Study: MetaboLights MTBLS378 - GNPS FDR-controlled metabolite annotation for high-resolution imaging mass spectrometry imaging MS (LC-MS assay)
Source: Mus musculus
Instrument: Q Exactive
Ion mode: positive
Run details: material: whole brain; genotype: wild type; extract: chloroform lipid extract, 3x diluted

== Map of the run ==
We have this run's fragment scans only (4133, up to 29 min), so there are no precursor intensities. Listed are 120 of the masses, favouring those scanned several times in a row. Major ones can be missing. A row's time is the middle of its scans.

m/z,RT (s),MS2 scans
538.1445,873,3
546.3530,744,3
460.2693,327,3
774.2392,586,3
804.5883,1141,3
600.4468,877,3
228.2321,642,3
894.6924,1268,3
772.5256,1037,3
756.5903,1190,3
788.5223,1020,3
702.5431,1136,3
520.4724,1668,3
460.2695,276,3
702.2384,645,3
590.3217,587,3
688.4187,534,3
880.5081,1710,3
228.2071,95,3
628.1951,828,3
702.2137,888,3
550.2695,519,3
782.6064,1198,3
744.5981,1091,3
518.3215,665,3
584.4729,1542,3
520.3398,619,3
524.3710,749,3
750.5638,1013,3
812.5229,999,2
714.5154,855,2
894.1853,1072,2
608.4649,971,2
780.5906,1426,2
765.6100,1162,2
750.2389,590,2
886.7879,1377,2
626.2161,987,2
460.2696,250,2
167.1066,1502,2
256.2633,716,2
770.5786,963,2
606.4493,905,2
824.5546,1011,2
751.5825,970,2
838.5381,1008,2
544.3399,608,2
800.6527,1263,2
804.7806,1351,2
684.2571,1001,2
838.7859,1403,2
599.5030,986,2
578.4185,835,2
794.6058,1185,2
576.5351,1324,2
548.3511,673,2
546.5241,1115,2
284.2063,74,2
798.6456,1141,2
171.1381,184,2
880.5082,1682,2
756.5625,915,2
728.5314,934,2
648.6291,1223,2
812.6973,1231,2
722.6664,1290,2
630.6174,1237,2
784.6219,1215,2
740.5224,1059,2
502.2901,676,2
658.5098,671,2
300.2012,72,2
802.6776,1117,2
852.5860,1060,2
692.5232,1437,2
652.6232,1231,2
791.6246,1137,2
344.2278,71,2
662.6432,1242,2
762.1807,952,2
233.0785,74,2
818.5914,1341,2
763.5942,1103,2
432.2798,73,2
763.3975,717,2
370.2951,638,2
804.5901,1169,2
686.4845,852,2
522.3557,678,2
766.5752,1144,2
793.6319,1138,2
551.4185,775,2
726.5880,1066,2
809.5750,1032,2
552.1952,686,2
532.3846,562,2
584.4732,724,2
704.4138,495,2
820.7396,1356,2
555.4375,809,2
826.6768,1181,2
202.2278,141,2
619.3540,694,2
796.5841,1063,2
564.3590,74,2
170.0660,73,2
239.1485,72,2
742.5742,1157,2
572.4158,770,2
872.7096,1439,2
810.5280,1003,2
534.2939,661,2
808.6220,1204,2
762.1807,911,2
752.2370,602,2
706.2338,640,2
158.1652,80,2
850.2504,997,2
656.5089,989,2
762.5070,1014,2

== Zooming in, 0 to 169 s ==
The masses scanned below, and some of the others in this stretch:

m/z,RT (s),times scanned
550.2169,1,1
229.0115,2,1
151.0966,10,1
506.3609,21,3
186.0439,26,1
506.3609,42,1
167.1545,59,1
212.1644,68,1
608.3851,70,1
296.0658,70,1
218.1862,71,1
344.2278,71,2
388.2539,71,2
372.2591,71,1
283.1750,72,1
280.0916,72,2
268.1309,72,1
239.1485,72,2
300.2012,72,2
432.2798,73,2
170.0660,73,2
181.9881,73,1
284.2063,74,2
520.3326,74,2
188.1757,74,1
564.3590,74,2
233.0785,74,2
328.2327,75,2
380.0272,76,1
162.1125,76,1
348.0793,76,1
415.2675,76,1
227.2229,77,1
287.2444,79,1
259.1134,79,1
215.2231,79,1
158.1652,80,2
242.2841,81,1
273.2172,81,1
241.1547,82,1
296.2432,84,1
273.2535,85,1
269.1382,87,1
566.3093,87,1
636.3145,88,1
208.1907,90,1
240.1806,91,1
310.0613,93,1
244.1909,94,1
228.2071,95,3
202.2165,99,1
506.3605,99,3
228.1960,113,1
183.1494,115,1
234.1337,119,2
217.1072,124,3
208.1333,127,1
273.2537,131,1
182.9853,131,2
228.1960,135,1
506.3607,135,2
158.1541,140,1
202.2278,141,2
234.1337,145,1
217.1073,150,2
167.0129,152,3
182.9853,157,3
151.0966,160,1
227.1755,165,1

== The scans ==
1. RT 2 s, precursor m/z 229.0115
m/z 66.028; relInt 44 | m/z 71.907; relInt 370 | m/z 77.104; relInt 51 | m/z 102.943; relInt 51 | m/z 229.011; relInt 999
Reads as inorganic or metal-containing ion. Confidence 0.65.

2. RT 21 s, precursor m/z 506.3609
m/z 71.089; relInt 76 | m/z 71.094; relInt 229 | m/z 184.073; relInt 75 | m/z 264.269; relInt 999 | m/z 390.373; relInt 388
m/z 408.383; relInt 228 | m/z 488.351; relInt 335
Lipid CerP 26:1;O2 (C26H52NO6P, [M+H]+); chains and positions are not fixed. Confidence 0.97.
Peaks:
  488.351 = C26H51NO5P+ (loss of H2O)
  408.383 = C26H50NO2+ (loss of H3PO4)
  264.269 = C18H34N+

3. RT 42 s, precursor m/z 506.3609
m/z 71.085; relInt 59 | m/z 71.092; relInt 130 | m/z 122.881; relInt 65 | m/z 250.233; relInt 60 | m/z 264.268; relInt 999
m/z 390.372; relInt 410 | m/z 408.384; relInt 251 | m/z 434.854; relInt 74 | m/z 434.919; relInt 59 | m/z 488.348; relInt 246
Lipid CerP 26:1;O2 (C26H52NO6P, [M+H]+); chains and positions are not fixed. Confidence 0.95.
Peaks:
  488.348 = C26H51NO5P+ (loss of H2O)
  408.384 = C26H50NO2+ (loss of H3PO4)
  264.268 = C18H34N+
  71.085 = C5H11+

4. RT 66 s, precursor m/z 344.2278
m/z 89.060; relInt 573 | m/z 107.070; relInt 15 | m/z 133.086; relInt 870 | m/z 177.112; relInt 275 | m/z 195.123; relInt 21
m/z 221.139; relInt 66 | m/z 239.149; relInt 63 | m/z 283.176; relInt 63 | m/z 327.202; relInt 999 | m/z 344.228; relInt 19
[M+NH4]+ of C14H30O8: heptaethylene glycol, OCCOCCOCCOCCOCCOCCOCCO. Confidence 0.95.
Peaks:
  344.228 = C14H34NO8+ precursor
  327.202 = C14H31O8+ (loss of NH3)
  283.176 = C12H27O7+ (piece *OCCOCCOCCOCCOCCOCCO)
  239.149 = C10H23O6+ (piece *OCCOCCOCCOCCOCCO)
  177.112 = C8H17O4+ (piece *CCOCCOCCOCCO)
  133.086 = C6H13O3+ (piece *CCOCCOCCO)
  89.060 = C4H9O2+ (piece *CCOCCO)
Possible structures for C14H30O8 [M+NH4]+ (probability):
  heptaethylene glycol, OCCOCCOCCOCCOCCOCCOCCO, p=95%
  other, p=5%

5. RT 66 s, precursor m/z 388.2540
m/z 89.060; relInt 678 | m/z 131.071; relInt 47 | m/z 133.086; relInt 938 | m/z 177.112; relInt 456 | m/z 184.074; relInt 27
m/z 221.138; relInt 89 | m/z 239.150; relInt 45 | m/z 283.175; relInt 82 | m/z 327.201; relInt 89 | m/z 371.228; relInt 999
[M+NH4]+ of C16H34O9: Octaethylene glycol, OCCOCCOCCOCCOCCOCCOCCOCCO. Confidence 0.92.
Peaks:
  371.228 = C16H35O9+ (loss of NH3)
  327.201 = C14H31O8+ (piece *OCCOCCOCCOCCOCCOCCOCCO)
  283.175 = C12H27O7+ (piece *OCCOCCOCCOCCOCCOCCO)
  239.150 = C10H23O6+ (piece *OCCOCCOCCOCCOCCO)
  177.112 = C8H17O4+ (piece *CCOCCOCCOCCO)
  133.086 = C6H13O3+ (piece *CCOCCOCCO)
  131.071 = C6H11O3+
  89.060 = C4H9O2+ (piece *CCOCCO)
Possible structures for C16H34O9 [M+NH4]+ (probability):
  Octaethylene glycol, OCCOCCOCCOCCOCCOCCOCCOCCO, p=92%
  other, p=8%

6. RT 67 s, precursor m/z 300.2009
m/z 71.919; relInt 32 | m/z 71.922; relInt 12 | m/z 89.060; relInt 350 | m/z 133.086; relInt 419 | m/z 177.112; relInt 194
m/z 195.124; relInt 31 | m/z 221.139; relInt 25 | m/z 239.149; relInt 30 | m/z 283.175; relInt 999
[M+NH4]+ of C12H26O7: Hexaethylene glycol, OCCOCCOCCOCCOCCOCCO. Confidence 0.93.
Peaks:
  283.175 = C12H27O7+ (loss of NH3)
  133.086 = C6H13O3+ (piece *CCOCCOCCO)
  89.060 = C4H9O2+ (piece *CCOCCO)
Possible structures for C12H26O7 [M+NH4]+ (probability):
  Hexaethylene glycol, OCCOCCOCCOCCOCCOCCO, p=93%
  other, p=7%

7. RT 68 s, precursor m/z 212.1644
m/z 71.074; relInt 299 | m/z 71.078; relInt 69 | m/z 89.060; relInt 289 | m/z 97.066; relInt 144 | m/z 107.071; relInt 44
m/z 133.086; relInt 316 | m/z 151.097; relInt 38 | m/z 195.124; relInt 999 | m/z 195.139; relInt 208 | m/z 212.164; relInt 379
Ion formula probably C12H22NO2+.

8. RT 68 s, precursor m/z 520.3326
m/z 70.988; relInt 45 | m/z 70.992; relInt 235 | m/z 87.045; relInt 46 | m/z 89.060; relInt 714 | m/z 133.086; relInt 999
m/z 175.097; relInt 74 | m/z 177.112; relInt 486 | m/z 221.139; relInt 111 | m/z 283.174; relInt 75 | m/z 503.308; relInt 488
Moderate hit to undecaethylene glycol, C(COCCOCCOCCOCCOCCOCCOCCOCCOCCO)OCCO; C22H46O12 as [M+NH4]+. The formula is firmer than the structure.
Peaks:
  503.308 = C22H47O12+ (loss of NH3)
  221.139 = C10H21O5+
  177.112 = C8H17O4+
  175.097 = C8H15O4+
  133.086 = C6H13O3+
  89.060 = C4H9O2+
  87.045 = C4H7O2+

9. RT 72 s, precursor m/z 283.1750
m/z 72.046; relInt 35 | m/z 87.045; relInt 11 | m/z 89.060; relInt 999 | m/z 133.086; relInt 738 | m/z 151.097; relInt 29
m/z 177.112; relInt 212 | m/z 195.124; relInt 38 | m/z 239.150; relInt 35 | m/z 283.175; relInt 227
Elutes with scan 6, and the two masses fit one molecule, C12H26O7, as [M+NH4]+ there and [M+H]+ here. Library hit: Hexaethylene glycol; C12H26O7; [M+H]+; OCCOCCOCCOCCOCCOCCO.
Peaks:
  283.175 = C12H27O7+ precursor
  239.150 = C10H23O6+ (loss of C2H4O)
  195.124 = C8H19O5+ (piece *OCCOCCOCCOCCO)
  177.112 = C8H17O4+ (piece *CCOCCOCCOCCO)
  151.097 = C6H15O4+ (piece *OCCOCCOCCO)
  133.086 = C6H13O3+ (piece *CCOCCOCCO)
  89.060 = C4H9O2+ (piece *CCOCCO)
  87.045 = C4H7O2+

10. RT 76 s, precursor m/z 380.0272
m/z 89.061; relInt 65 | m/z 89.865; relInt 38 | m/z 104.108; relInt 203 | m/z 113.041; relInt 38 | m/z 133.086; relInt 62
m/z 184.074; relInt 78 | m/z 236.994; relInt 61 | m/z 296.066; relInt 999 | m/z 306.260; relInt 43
Fragments with one fitting formula: 133.086 C6H13O3+, 104.108 C5H14NO+. Commonly read as 104.108 (choline), though other structures fit. Candidate ion formulas, none certain: C10H17NNaO9P2+ 0.33. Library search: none.

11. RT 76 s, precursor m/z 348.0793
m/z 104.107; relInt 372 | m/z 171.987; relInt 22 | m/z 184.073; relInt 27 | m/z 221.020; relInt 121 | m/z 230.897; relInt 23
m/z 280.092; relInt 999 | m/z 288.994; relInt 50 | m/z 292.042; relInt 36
Fragments with one fitting formula: 104.107 C5H14NO+. Commonly read as 104.107 (choline), though other structures fit. Candidate ion formulas, none certain: C13H15N3NaO7+ 0.10. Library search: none.

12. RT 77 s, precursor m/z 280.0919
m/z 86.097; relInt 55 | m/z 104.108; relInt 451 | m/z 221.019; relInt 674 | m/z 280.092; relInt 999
[M+Na]+ of C8H20NO6P: Glycero-3-phosphocholine, C[N+](C)(C)CCOP(=O)([O-])OCC(O)CO. Confidence 0.98.
Peaks:
  280.092 = C8H20NNaO6P+ precursor
  221.019 = C5H11NaO6P+ (piece *CCOP(=O)([O-])OCC(O)CO)
  104.108 = C5H14NO+ choline
  86.097 = C5H12N+
Possible structures for C8H20NO6P [M+Na]+ (probability):
  Glycero-3-phosphocholine, C[N+](C)(C)CCOP(=O)([O-])OCC(O)CO, p=98%
  other, p=2%

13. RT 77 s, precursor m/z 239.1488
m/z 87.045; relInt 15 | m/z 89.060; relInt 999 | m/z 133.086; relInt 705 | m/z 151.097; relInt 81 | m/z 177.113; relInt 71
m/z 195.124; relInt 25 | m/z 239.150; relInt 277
Composition C10H23O6+; not identified further. Possibly formed in the source. Confidence 1.00.
Peaks:
  239.150 = C10H23O6+ precursor
  177.113 = C8H17O4+ (loss of C2H6O2)
  151.097 = C6H15O4+ (loss of C4H8O2)
  133.086 = C6H13O3+
  89.060 = C4H9O2+

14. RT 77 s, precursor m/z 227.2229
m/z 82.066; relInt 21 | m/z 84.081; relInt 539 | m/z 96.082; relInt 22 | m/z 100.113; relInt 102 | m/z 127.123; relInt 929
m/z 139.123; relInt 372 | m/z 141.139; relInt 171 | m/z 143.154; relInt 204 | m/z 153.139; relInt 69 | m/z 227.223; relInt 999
Ion C12H27N4+, likely [M+H]+ of C12H26N4; structure open. Confidence 0.97.
Peaks:
  227.223 = C12H27N4+ precursor
  153.139 = C9H17N2+ (loss of C3H10N2)
  143.154 = C8H19N2+ (loss of C4H8N2)
  141.139 = C8H17N2+ (loss of C4H10N2)
  139.123 = C8H15N2+ (loss of C4H12N2)
  127.123 = C7H15N2+
  100.113 = C6H14N+
  84.081 = C5H10N+
Possible structures for C12H26N4 [M+H]+ (probability):
  1,5,9,13-tetrazacyclohexadec-13-ene, C1=NCCCNCCCNCCCNCC1, p=28%
  2-[4-(1,3-diazinan-2-yl)butyl]-1,3-diazinane, C1CNC(CCCCC2NCCCN2)NC1, p=6%
  1,4,8,11-tetrazabicyclo[6.6.2]hexadecane, C1CNCCN2CCCNCCN(C1)CC2, p=5%
  1-[4-(1,3-diazinan-2-yl)butyl]-1,3-diazinane, C1CNC(CCCCN2CCCNC2)NC1, p=3%
  other, p=58%

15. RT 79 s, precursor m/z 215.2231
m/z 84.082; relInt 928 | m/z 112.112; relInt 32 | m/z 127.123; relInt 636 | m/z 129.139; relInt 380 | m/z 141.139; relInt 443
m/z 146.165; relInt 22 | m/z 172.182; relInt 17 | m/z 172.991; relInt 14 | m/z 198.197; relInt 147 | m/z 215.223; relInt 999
Ion C11H27N4+, likely [M+H]+ of C11H26N4; structure open. Confidence 0.95.
Peaks:
  215.223 = C11H27N4+ precursor
  198.197 = C11H24N3+ (loss of NH3)
  141.139 = C8H17N2+ (loss of C3H10N2)
  129.139 = C7H17N2+ (loss of C4H10N2)
  127.123 = C7H15N2+ (loss of C4H12N2)
  84.082 = C5H10N+
Possible structures for C11H26N4 [M+H]+ (probability):
  C=NCCCNCCCCNCCCN, p=23%
  1,4,8,12-tetrazacyclopentadecane, C1CNCCCNCCNCCCNC1, p=6%
  1,4,7,11-tetrazacyclopentadecane, C1CCNCCNCCNCCCNC1, p=4%
  other, p=67%

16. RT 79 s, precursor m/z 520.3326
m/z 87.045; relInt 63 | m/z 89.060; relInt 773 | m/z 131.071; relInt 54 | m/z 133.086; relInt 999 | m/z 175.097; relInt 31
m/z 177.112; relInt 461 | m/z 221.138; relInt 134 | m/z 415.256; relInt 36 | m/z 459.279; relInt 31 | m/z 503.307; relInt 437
Tentative: undecaethylene glycol (C22H46O12, [M+NH4]+), OCCOCCOCCOCCOCCOCCOCCOCCOCCOCCOCCO, or a close isomer.
Peaks:
  503.307 = C22H47O12+ (loss of NH3)
  221.138 = C10H21O5+
  177.112 = C8H17O4+
  175.097 = C8H15O4+
  133.086 = C6H13O3+
  131.071 = C6H11O3+
  89.060 = C4H9O2+
  87.045 = C4H7O2+

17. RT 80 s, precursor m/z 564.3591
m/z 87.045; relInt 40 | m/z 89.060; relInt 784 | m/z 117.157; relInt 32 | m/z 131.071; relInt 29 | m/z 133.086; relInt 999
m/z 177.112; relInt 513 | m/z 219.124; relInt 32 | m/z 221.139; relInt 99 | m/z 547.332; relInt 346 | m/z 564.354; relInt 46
[M+NH4]+ of C24H50O13. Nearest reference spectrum dodecaethylene glycol, OCCOCCOCCOCCOCCOCCOCCOCCOCCOCCOCCOCCO; the fit is partial, so an isomer is as likely.
Peaks:
  564.354 = C24H54NO13+ precursor
  547.332 = C24H51O13+ (loss of NH3)
  221.139 = C10H21O5+
  177.112 = C8H17O4+
  133.086 = C6H13O3+
  131.071 = C6H11O3+
  89.060 = C4H9O2+
  87.045 = C4H7O2+

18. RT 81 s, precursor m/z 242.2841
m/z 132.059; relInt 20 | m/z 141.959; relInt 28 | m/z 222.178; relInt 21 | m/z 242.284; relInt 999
Composition C16H36N+; not identified further.

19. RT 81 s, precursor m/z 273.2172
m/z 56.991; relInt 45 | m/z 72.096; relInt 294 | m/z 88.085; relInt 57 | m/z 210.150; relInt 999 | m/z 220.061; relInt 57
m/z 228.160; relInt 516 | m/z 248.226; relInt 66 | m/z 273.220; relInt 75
Ion formula probably C14H29N2O3+. Confidence 0.64.
Peaks:
  273.220 = C14H29N2O3+ precursor
  228.160 = C12H22NO3+ (loss of C2H7N)
  210.150 = C12H20NO2+
Possible structures for C14H28N2O3 [M+H]+ (probability):
  10-[2-(dimethylamino)ethylamino]-10-oxodecanoic acid, CN(C)CCNC(=O)CCCCCCCCC(=O)O, p=31%
  8-[4-(dimethylamino)butanoylamino]octanoic acid, CN(C)CCCC(=O)NCCCCCCCC(=O)O, p=5%
  CC1CCN(C2C(CN(C)C)OC(CO)C2O)CC1, p=3%
  other, p=61%

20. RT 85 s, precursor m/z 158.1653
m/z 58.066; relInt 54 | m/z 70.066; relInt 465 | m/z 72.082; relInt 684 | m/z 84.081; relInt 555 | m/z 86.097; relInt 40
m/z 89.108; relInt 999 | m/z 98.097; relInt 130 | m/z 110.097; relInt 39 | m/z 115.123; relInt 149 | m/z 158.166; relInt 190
Ion C8H20N3+, likely [M+H]+ of C8H19N3; structure open. Confidence 0.96. Likely class: Organonitrogen compounds.
Peaks:
  158.166 = C8H20N3+ precursor
  115.123 = C6H15N2+ (loss of C2H5N)
  98.097 = C6H12N+ (loss of C2H8N2)
  89.108 = C4H13N2+ (loss of C4H7N)
  84.081 = C5H10N+ (loss of C3H10N2)
  72.082 = C4H10N+ (loss of C4H10N2)
  70.066 = C4H8N+ (loss of C4H12N2)
  58.066 = C3H8N+
Possible structures for C8H19N3 [M+H]+ (probability):
  NCC=CCNCCCCN (in silico), p=15%
  CNCCCNCC=CCN (in silico), p=3%
  other, p=82%

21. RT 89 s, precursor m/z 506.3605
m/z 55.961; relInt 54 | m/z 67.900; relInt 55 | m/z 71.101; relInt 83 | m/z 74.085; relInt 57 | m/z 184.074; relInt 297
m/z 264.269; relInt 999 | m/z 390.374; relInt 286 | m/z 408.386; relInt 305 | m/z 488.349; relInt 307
Lipid CerP 26:1;O2 (C26H52NO6P, [M+H]+); chains and positions are not fixed. Confidence 0.97.
Peaks:
  488.349 = C26H51NO5P+ (loss of H2O)
  408.386 = C26H50NO2+ (loss of H3PO4)
  264.269 = C18H34N+

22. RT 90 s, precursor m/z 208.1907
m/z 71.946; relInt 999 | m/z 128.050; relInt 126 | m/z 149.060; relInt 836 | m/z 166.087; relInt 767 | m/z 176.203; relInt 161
No formula scored well. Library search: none.

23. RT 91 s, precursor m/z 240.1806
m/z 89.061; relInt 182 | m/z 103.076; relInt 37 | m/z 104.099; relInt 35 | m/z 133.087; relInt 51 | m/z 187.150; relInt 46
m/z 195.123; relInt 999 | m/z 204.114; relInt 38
Ion C10H26NO5+, likely [M+NH4]+ of C10H22O5; structure open. Confidence 0.79.
Peaks:
  195.123 = C8H19O5+ (loss of C2H7N)
  89.061 = C4H9O2+
Possible structures for C10H22O5 [M+NH4]+ (probability):
  3,6,9,12-Tetraoxatetradecan-1-ol, CCOCCOCCOCCOCCO, p=36%
  other, p=64%

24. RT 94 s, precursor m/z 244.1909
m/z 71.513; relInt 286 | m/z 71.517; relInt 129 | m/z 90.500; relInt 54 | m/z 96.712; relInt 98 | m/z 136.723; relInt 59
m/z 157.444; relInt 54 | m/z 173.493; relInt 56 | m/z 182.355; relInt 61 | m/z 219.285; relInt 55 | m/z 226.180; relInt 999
Composition C13H26NO3+; not identified further. Confidence 0.98.
Peaks:
  226.180 = C13H24NO2+ (loss of H2O)

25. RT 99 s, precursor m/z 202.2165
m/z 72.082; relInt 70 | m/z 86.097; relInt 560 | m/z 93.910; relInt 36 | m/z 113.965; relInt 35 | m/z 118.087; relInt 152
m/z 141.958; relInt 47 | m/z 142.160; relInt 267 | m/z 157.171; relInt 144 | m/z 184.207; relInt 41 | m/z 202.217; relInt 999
Composition C12H28NO+; not identified further. Confidence 0.95.
Peaks:
  202.217 = C12H28NO+ precursor
  184.207 = C12H26N+ (loss of H2O)
  142.160 = C9H20N+ (loss of C3H8O)
  86.097 = C5H12N+
  72.082 = C4H10N+

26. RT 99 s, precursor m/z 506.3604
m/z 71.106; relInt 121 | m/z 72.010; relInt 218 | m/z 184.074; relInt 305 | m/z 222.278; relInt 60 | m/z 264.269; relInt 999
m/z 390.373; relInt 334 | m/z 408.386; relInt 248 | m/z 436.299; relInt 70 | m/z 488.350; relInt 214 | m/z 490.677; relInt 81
Lipid CerP 26:1;O2 (C26H52NO6P, [M+H]+); chains and positions are not fixed. Confidence 0.95.
Peaks:
  488.350 = C26H51NO5P+ (loss of H2O)
  436.299 = C25H43NO3P+
  408.386 = C26H50NO2+ (loss of H3PO4)
  264.269 = C18H34N+

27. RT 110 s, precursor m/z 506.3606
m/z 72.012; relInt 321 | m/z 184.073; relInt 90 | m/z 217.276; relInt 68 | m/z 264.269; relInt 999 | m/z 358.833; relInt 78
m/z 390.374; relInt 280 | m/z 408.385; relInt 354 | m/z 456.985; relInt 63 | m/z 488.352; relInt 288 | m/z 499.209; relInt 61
Lipid CerP 26:1;O2 (C26H52NO6P, [M+H]+); chains and positions are not fixed. Confidence 0.94.
Peaks:
  488.352 = C26H51NO5P+ (loss of H2O)
  408.385 = C26H50NO2+ (loss of H3PO4)
  264.269 = C18H34N+

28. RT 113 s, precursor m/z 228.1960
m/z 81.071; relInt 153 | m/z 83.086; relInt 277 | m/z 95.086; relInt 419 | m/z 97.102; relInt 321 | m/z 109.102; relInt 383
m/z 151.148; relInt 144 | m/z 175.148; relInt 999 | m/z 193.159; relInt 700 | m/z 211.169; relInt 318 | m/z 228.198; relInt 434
Composition C13H26NO2+; not identified further. Confidence 1.00. Likely class: Fatty Acyls.
Peaks:
  228.198 = C13H26NO2+ precursor
  211.169 = C13H23O2+ (loss of NH3)
  193.159 = C13H21O+ (loss of H2O + NH3)
  175.148 = C13H19+ (loss of 2 H2O + NH3)
  151.148 = C11H19+ (loss of C2H7NO2)
  109.102 = C8H13+
  97.102 = C7H13+
  95.086 = C7H11+
  83.086 = C6H11+
  81.071 = C6H9+

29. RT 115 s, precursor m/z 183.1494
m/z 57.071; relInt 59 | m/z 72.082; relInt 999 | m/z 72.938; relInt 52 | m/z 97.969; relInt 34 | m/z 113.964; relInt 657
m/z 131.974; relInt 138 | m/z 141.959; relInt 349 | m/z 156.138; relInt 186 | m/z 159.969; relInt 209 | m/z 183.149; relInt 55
Ion C10H19N2O+, likely [M+H]+ of C10H18N2O; structure open. Much of the strong signal is not assigned to this ion.

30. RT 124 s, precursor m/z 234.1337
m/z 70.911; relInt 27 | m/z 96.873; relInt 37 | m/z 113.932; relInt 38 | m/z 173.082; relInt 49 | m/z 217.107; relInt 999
Composition C10H20NO5+; not identified further. Confidence 0.98.
Peaks:
  217.107 = C10H17O5+ (loss of NH3)
  173.082 = C8H13O4+ (loss of C2H7NO)
Possible structures for C10H16O5 [M+NH4]+ (probability):
  Lactone G (AA-DEG), O=C1CCCCC(=O)OCCOCCO1, p=12%
  other, p=88%

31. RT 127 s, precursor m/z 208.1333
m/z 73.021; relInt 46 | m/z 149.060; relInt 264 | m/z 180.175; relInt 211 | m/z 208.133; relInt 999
Composition C12H18NO2+; not identified further. Confidence 0.94.
Peaks:
  208.133 = C12H18NO2+ precursor
  149.060 = C9H9O2+ (loss of C3H9N)

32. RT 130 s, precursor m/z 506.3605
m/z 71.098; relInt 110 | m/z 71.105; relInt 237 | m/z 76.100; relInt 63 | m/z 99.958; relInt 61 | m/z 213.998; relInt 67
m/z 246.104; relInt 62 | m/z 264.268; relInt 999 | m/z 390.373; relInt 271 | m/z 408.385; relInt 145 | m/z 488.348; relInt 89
Lipid CerP 26:1;O2 (C26H52NO6P, [M+H]+); chains and positions are not fixed. Confidence 0.94.
Peaks:
  488.348 = C26H51NO5P+ (loss of H2O)
  408.385 = C26H50NO2+ (loss of H3PO4)
  264.268 = C18H34N+

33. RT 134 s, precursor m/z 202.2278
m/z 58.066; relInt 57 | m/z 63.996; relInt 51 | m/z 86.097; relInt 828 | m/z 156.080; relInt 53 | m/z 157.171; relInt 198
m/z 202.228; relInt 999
Tentatively 2,6,10-Trimethyl-2,6,10-triazaundecane, CN(C)CCCN(C)CCCN(C)C (C11H27N3, [M+H]+). This scan alone may not settle the call. Confidence 0.50.
Peaks:
  202.228 = C11H28N3+ precursor
  86.097 = C5H12N+
Possible structures for C11H27N3 [M+H]+ (probability):
  2,6,10-Trimethyl-2,6,10-triazaundecane, CN(C)CCCN(C)CCCN(C)C, p=50%
  N-ethyl-n-[3-(propylamino)propyl]propane-1,3-diamine, CCCNCCCNCCCNCC, p=5%
  CC(CN(C)C(C)CN(C)C)N(C)C, p=4%
  other, p=41%

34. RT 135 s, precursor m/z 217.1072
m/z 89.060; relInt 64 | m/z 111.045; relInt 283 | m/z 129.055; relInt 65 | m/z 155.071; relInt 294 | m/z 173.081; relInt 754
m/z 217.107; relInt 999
Composition C10H17O5+; not identified further. Confidence 0.95.
Peaks:
  217.107 = C10H17O5+ precursor
  173.081 = C8H13O4+ (loss of C2H4O)
  155.071 = C8H11O3+ (loss of C2H6O2)
  129.055 = C6H9O3+ (loss of C4H8O2)
  111.045 = C6H7O2+
  89.060 = C4H9O2+
Possible structures (probability):
  bis(2-hydroxyethyl) hexanedioate, O=C(CCCCC(=O)OCCO)OCCO as [M+H-H2O]+, p=14%
  Lactone G (AA-DEG), O=C1CCCCC(=O)OCCOCCO1 as [M+H]+, p=14%
  6-[2-(2-hydroxyethoxy)ethoxy]-6-oxohexanoic acid, O=C(O)CCCCC(=O)OCCOCCO as [M+H-H2O]+, p=10%
  other, p=62%

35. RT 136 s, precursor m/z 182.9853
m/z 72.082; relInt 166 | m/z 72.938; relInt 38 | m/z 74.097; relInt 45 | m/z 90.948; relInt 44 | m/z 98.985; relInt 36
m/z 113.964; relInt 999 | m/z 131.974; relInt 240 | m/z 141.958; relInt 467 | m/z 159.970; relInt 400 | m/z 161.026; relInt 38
Reads as inorganic or metal-containing ion. Confidence 0.80.

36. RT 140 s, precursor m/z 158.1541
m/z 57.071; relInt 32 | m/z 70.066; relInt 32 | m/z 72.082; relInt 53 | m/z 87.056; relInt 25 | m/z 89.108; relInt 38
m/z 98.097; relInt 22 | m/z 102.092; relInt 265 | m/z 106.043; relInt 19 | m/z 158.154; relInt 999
Ion C9H20NO+, likely [M+H]+ of C9H19NO; structure open. Confidence 0.95.
Peaks:
  158.154 = C9H20NO+ precursor
  102.092 = C5H12NO+ (loss of C4H8)
  98.097 = C6H12N+ (loss of C3H8O)
  72.082 = C4H10N+ (loss of C5H10O)
  70.066 = C4H8N+ (loss of C5H12O)
  57.071 = C4H9+
Possible structures for C9H19NO [M+H]+ (probability):
  N,N-dibutylformamide, CCCCN(C=O)CCCC, p=14%
  3-methyl-N-(2-methylpropyl)butanamide, CC(C)CNC(=O)CC(C)C, p=4%
  other, p=82%

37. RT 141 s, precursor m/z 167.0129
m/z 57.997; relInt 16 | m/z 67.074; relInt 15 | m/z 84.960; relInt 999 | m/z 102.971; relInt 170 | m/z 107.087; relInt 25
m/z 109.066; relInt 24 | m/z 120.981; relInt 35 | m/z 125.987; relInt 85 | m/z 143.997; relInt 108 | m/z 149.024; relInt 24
Reads as inorganic or metal-containing ion. Confidence 0.80.

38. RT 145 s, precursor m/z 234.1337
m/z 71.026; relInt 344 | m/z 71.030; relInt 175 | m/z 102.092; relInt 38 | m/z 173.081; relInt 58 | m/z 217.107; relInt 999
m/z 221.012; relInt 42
Composition C10H20NO5+; not identified further. Confidence 0.96.
Peaks:
  217.107 = C10H17O5+ (loss of NH3)
  173.081 = C8H13O4+ (loss of C2H7NO)
Possible structures for C10H16O5 [M+NH4]+ (probability):
  Lactone G (AA-DEG), O=C1CCCCC(=O)OCCOCCO1, p=10%
  other, p=90%

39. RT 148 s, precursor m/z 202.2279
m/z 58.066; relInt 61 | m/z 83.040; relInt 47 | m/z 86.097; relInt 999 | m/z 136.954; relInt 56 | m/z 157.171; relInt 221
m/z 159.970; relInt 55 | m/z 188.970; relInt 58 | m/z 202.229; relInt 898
Composition C11H28N3+; not identified further. Confidence 1.00.
Peaks:
  202.229 = C11H28N3+ precursor
  157.171 = C9H21N2+ (loss of C2H7N)
  86.097 = C5H12N+
Possible structures for C11H27N3 [M+H]+ (probability):
  2,6,10-Trimethyl-2,6,10-triazaundecane, CN(C)CCCN(C)CCCN(C)C, p=43%
  other, p=57%

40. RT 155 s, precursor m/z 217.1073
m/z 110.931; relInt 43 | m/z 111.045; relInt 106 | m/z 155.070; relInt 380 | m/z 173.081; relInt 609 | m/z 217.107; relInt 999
Tentatively Lactone G (AA-DEG), O=C1CCCCC(=O)OCCOCCO1 (C10H16O5, [M+H]+). This scan alone may not settle the call. Confidence 0.58.
Peaks:
  217.107 = C10H17O5+ precursor
  173.081 = C8H13O4+ (loss of C2H4O)
  155.070 = C8H11O3+ (loss of C2H6O2)
  111.045 = C6H7O2+
Possible structures for C10H16O5 [M+H]+ (probability):
  Lactone G (AA-DEG), O=C1CCCCC(=O)OCCOCCO1, p=58%
  other, p=42%

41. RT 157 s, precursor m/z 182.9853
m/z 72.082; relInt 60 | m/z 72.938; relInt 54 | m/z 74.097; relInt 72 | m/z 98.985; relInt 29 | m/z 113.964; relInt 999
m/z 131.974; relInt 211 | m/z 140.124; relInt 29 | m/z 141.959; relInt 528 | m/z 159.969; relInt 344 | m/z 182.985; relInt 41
Reads as inorganic or metal-containing ion. Confidence 0.80.

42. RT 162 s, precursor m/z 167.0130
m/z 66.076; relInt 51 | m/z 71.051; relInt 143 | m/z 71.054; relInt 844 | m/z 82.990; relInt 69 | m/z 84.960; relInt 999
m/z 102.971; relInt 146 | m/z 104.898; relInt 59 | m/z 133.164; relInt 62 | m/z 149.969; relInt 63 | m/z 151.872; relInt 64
Reads as inorganic or metal-containing ion. This scan alone may not settle the call. Confidence 0.78.

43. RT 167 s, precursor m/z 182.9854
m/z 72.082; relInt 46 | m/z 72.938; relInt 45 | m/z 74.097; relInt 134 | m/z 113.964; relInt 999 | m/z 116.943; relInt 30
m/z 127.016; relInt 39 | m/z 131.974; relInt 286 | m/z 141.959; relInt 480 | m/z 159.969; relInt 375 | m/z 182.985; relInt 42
Reads as inorganic or metal-containing ion. Confidence 0.80.

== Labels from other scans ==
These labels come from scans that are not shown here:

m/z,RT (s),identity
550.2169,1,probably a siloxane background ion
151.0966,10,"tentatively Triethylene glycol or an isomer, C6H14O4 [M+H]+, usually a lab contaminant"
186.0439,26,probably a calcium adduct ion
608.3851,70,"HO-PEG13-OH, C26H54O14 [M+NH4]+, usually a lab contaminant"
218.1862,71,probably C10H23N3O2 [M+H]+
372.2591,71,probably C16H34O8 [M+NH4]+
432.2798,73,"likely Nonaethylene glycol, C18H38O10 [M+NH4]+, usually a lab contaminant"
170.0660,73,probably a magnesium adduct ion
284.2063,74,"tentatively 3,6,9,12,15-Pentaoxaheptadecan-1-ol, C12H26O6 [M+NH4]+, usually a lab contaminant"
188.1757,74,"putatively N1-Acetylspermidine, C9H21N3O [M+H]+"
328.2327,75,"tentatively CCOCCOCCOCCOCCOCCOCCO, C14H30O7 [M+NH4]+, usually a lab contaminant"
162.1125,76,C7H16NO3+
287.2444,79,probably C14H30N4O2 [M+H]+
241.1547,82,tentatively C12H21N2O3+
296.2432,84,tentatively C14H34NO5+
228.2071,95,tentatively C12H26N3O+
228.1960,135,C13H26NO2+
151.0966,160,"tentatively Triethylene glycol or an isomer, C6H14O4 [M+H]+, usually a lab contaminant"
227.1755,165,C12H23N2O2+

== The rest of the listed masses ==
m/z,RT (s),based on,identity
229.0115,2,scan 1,probably an inorganic or metal-containing ion
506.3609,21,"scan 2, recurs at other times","CerP 26:1;O2, C26H52NO6P [M+H]+ (perhaps background, or a peak's tail)"
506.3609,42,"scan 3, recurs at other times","CerP 26:1;O2, C26H52NO6P [M+H]+ (perhaps background, or a peak's tail)"
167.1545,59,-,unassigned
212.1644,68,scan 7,tentatively C12H22NO2+
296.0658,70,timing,probably [M+K]+ of the molecule that gives 280.0916 (Glycero-3-phosphocholine)
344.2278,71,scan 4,"heptaethylene glycol, C14H30O8 [M+NH4]+, usually a lab contaminant"
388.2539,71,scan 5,"Octaethylene glycol, C16H34O9 [M+NH4]+, usually a lab contaminant"
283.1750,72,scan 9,"putatively Hexaethylene glycol, C12H26O7 [M+H]+, usually a lab contaminant"
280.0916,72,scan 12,"Glycero-3-phosphocholine, C8H20NO6P [M+Na]+"
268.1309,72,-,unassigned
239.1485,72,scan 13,C10H23O6+
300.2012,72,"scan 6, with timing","probably [M+NH4]+ of the molecule that gives 283.1750 (putatively Hexaethylene glycol), usually a lab contaminant"
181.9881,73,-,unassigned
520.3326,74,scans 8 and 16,"tentatively undecaethylene glycol or an isomer, C22H46O12 [M+NH4]+, usually a lab contaminant"
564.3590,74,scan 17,"tentatively dodecaethylene glycol or an isomer, C24H50O13 [M+NH4]+, usually a lab contaminant"
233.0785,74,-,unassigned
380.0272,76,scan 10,unassigned
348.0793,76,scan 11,unassigned
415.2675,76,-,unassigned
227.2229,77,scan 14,probably C12H26N4 [M+H]+
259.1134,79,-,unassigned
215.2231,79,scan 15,probably C11H26N4 [M+H]+
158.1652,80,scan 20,probably C8H19N3 [M+H]+
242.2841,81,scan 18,probably C16H36N+
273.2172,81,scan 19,tentatively C14H29N2O3+
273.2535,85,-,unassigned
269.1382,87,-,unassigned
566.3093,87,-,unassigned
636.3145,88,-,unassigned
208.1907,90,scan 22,unassigned
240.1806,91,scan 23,probably C10H22O5 [M+NH4]+
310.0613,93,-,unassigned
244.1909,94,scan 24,C13H26NO3+
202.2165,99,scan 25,C12H28NO+
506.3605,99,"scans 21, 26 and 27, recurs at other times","CerP 26:1;O2, C26H52NO6P [M+H]+ (perhaps background, or a peak's tail)"
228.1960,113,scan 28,C13H26NO2+
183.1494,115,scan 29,probably C10H18N2O [M+H]+ (the spectrum may be mixed)
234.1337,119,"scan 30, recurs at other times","C10H20NO5+ (perhaps background, or a peak's tail)"
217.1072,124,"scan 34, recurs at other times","C10H17O5+ (perhaps background, or a peak's tail)"
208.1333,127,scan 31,C12H18NO2+
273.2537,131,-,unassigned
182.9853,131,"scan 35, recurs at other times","probably an inorganic or metal-containing ion (perhaps background, or a peak's tail)"
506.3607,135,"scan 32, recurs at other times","CerP 26:1;O2, C26H52NO6P [M+H]+ (perhaps background, or a peak's tail)"
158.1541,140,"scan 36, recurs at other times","probably C9H19NO [M+H]+ (perhaps background, or a peak's tail)"
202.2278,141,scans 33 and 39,"tentatively 2,6,10-Trimethyl-2,6,10-triazaundecane, C11H27N3 [M+H]+, usually a lab contaminant"
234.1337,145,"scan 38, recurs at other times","C10H20NO5+ (perhaps background, or a peak's tail)"
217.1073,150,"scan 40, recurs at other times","tentatively Lactone G (AA-DEG), C10H16O5 [M+H]+, usually a lab contaminant (perhaps background, or a peak's tail)"
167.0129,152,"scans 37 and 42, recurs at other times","probably an inorganic or metal-containing ion (perhaps background, or a peak's tail)"
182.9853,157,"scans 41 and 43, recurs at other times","probably an inorganic or metal-containing ion (perhaps background, or a peak's tail)"

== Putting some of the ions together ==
- At 72 s, 2 masses probably come from one molecule, putatively Hexaethylene glycol (C12H26O7), usually a lab contaminant: 283.1750 [M+H]+ and 300.2012 [M+NH4]+.
- At 72 s, 2 masses probably come from one molecule, Glycero-3-phosphocholine (C8H20NO6P): 280.0916 [M+Na]+ and 296.0658 [M+K]+.